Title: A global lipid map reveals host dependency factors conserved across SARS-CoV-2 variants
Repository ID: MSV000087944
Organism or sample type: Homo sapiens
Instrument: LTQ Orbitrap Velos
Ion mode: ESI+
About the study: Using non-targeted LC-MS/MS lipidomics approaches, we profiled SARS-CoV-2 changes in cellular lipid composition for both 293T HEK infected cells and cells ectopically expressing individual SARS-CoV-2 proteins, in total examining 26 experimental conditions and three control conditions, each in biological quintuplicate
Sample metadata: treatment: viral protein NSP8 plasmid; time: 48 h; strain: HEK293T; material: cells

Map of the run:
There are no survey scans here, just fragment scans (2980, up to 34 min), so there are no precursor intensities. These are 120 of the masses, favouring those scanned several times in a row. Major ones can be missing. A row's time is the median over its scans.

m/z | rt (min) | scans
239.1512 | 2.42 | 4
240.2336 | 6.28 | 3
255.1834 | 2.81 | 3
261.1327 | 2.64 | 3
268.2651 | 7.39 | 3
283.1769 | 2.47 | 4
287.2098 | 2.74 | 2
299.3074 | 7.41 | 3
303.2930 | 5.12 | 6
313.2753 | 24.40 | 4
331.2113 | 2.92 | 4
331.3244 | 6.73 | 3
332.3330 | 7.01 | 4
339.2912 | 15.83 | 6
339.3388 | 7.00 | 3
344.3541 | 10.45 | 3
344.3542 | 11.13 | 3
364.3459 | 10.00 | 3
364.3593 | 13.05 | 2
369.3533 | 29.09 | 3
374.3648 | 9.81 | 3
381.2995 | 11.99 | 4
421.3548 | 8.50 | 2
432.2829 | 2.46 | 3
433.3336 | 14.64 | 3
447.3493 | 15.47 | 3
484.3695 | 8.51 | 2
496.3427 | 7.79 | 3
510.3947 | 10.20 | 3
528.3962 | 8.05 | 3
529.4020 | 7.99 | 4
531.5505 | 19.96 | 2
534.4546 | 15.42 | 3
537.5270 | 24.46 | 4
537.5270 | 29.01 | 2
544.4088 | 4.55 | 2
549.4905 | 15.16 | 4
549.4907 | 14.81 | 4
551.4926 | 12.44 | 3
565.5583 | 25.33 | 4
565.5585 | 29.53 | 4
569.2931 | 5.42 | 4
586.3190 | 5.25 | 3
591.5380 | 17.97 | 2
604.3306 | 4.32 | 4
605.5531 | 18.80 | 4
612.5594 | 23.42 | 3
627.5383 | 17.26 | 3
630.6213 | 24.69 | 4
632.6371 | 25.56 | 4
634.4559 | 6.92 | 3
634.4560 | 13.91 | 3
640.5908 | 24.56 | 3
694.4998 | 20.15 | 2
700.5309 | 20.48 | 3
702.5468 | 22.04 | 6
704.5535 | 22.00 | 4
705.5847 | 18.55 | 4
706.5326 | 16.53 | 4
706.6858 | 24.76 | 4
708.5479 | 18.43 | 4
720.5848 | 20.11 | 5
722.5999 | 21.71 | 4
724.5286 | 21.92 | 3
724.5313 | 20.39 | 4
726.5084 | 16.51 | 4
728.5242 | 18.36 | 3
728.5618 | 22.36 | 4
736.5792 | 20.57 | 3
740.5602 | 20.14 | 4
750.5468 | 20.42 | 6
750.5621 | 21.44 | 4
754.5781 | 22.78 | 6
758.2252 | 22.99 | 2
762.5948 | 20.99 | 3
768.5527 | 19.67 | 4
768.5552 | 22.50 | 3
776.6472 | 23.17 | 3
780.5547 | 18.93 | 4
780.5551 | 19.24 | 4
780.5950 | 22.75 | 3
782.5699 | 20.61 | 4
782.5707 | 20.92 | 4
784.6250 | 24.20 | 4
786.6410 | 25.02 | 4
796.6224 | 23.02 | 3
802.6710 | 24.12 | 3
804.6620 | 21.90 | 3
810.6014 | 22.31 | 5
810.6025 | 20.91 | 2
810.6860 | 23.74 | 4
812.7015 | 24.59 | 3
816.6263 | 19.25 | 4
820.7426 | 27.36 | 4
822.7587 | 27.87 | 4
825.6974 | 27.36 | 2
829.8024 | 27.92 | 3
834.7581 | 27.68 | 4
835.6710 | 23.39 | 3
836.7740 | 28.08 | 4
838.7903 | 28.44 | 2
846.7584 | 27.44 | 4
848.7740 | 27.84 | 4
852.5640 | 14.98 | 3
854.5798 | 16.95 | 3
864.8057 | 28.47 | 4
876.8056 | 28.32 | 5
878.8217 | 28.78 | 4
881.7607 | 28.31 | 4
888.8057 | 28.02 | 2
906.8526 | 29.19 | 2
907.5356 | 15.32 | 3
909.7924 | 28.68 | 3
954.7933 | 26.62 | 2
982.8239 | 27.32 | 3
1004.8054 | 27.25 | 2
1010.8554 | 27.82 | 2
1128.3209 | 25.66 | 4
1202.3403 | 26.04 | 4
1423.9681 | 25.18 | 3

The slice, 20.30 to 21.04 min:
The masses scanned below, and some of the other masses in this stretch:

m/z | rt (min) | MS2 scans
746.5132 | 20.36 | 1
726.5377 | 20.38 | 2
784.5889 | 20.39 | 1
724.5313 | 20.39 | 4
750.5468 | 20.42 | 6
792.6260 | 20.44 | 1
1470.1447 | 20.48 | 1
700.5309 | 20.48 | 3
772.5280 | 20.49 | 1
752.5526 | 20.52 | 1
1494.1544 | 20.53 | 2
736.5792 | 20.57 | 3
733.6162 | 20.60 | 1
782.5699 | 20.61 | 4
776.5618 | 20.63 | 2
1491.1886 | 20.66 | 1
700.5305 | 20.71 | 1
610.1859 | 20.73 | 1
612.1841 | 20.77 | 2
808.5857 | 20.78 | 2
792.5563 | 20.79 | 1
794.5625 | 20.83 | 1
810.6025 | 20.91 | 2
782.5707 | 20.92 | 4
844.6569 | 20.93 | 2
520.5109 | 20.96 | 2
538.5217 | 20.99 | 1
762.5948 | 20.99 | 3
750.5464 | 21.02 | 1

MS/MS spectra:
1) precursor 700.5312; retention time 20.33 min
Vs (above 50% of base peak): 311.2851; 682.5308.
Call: Tentative composition C39H75NO7P+.

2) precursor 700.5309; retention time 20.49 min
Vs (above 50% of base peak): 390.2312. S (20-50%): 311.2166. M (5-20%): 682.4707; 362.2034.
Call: Composition C39H75NO7P+; not identified further. A better scan would help confirm this. Some main peaks are unassigned, so the spectrum may be mixed.

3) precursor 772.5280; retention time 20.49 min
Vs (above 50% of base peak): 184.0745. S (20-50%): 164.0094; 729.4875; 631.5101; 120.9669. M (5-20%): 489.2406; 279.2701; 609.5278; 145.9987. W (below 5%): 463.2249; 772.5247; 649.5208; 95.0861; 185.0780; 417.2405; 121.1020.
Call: Tentative composition C43H76NNaO7P+. Likely class: Glycerophospholipids.
Peaks: m/z 95.0861 C7H11+; m/z 145.9987 C2H6NNaO3P+; m/z 164.0094 C2H8NNaO4P+; m/z 279.2701 C19H35O+; m/z 463.2249 C23H37NaO6P+; m/z 489.2406 C25H39NaO6P+; m/z 609.5278 C41H69O3+ (C2H7NNaO4P lost); m/z 729.4875 C41H71NaO7P+ (C2H5N lost); m/z 772.5247 C43H76NNaO7P+ (precursor)

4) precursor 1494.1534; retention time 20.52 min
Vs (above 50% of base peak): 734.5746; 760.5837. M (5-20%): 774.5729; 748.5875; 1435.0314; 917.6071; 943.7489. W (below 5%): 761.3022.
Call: Tentative composition C80H164N2NaO16P2+. This ion alone may not settle the call. Some main peaks are unassigned, so the spectrum may be mixed.

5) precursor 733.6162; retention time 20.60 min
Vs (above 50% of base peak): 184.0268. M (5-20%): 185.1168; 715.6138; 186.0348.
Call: Tentative composition C41H84N2O6P+. What was isolated is the M+2 isotope of that ion.

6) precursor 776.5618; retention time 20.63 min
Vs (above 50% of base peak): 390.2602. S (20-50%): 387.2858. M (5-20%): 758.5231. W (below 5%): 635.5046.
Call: Tentative composition C45H79NO7P+.

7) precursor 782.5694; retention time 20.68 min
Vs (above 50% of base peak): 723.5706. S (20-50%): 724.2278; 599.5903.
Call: Tentatively the lipid PC 34:1 (C42H82NO8P, [M+Na]+). A better scan would help confirm this.
Peaks: m/z 723.5706 C41H81NaO6P+ (CHNO2 lost)

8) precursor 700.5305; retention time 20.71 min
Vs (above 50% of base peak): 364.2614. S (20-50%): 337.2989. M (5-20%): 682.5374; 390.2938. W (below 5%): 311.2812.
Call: Composition C39H75NO7P+; not identified further. A better scan would help confirm this.

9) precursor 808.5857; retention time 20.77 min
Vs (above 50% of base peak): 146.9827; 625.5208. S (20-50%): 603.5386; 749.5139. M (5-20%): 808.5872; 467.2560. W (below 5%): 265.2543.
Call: Composition C44H84NNaO8P+; not identified further. Likely class: Glycerophospholipids.
Peaks: m/z 146.9827 C2H5NaO4P+; m/z 265.2543 C18H33O+; m/z 467.2560 C23H41NaO6P+; m/z 603.5386 C39H71O4+; m/z 749.5139 C41H75NaO8P+ (C3H9N lost); m/z 808.5872 C44H84NNaO8P+ (precursor)

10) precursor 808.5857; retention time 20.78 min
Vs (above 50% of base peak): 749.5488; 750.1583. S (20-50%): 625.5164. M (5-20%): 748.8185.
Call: Tentative composition C44H84NNaO8P+.
Peaks: m/z 749.5488 C42H79NaO7P+ (C2H5NO lost)

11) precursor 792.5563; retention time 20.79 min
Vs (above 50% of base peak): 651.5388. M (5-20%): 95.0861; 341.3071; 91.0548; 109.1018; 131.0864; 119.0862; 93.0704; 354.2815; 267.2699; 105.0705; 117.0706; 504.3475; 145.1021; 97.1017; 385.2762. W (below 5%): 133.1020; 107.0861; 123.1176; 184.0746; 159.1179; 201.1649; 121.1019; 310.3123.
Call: [M+H]+ of PE 40:6, C45H78NO8P (rule-based lipid annotation).
Peaks: m/z 91.0548 C7H7+; m/z 93.0704 C7H9+; m/z 95.0861 C7H11+; m/z 97.1017 C7H13+; m/z 105.0705 C8H9+; m/z 107.0861 C8H11+; m/z 109.1018 C8H13+; m/z 117.0706 C9H9+; m/z 119.0862 C9H11+; m/z 123.1176 C9H15+; m/z 131.0864 C10H11+; m/z 133.1020 C10H13+; m/z 145.1021 C11H13+; m/z 159.1179 C12H15+; m/z 267.2699 C18H35O+; m/z 341.3071 C21H41O3+; m/z 354.2815 C24H36NO+; m/z 385.2762 C25H37O3+; m/z 504.3475 C26H51NO6P+; m/z 651.5388 C43H71O4+ (C2H8NO4P lost)

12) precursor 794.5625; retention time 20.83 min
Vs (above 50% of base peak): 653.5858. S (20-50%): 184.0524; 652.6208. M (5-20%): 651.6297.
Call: Tentative composition C45H79NO8P+. What was isolated is the M+2 isotope of that ion.

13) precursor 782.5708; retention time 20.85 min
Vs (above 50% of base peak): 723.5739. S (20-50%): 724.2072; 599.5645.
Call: Tentative composition C42H82NNaO8P+.

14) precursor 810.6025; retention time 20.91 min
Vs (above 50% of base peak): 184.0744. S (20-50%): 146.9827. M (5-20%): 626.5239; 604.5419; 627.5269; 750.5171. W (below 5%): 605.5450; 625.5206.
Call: Likely formula C46H84NO8P ([M+H]+, ion C46H85NO8P+). Likely class: Glycerophospholipids.
Peaks: m/z 184.0744 C5H15NO4P+

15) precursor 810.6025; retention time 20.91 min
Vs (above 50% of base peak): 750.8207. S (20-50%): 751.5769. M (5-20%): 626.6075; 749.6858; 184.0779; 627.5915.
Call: Tentative composition C46H85NO8P+. A better scan would help confirm this. Some main peaks are unassigned, so the spectrum may be mixed.

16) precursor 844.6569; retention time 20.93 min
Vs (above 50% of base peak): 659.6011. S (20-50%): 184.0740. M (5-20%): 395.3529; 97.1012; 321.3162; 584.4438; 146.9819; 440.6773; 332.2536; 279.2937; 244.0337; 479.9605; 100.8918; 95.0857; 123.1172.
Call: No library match. No confident formula. By mass alone: 123.1172 C9H15+, 97.1012 C7H13+, 95.0857 C7H11+.

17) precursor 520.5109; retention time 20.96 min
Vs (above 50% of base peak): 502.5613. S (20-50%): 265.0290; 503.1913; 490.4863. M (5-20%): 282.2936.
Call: Tentative composition C34H66NO2+. A better scan would help confirm this. Some main peaks are unassigned, so the spectrum may be mixed.

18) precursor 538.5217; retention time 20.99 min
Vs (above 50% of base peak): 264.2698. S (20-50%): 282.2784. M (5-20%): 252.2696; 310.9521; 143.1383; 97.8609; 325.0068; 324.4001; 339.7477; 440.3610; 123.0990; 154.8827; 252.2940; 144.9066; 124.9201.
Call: Tentatively the lipid Cer 34:1;O2 (C34H67NO3, [M+H]+). A better scan would help confirm this.
Peaks: m/z 252.2696 C17H34N+; m/z 264.2698 C18H34N+

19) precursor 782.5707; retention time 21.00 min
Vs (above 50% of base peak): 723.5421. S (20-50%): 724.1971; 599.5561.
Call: Tentative composition C42H82NNaO8P+. Some main peaks are unassigned, so the spectrum may be mixed.

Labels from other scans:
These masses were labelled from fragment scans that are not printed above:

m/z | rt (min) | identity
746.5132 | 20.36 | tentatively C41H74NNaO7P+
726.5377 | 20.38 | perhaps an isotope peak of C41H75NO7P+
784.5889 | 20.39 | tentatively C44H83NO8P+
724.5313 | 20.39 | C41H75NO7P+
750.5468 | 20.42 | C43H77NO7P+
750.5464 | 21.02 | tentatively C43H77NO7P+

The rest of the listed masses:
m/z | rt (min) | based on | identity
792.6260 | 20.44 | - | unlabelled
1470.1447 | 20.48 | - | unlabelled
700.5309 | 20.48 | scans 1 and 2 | tentatively C39H75NO7P+
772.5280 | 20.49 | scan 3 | tentatively C43H76NNaO7P+
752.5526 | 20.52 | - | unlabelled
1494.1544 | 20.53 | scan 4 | tentatively C80H164N2NaO16P2+ (the spectrum may be mixed)
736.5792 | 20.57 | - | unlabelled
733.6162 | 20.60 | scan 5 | perhaps an isotope peak of C41H84N2O6P+
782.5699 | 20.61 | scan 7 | tentatively PC 34:1, C42H82NO8P [M+Na]+
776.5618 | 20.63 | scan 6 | tentatively C45H79NO7P+
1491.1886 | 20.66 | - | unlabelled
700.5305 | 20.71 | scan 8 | probably C39H75NO7P+
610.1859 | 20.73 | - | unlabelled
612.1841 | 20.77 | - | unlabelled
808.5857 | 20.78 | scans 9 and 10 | C44H84NNaO8P+
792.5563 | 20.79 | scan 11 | PE 40:6, C45H78NO8P [M+H]+
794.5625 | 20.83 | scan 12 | perhaps an isotope peak of C45H79NO8P+
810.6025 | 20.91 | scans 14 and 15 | probably C46H84NO8P [M+H]+
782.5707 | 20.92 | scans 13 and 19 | tentatively C42H82NNaO8P+
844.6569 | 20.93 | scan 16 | unlabelled
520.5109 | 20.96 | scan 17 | tentatively C34H66NO2+ (the spectrum may be mixed)
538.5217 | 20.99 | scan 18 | tentatively Cer 34:1;O2, C34H67NO3 [M+H]+
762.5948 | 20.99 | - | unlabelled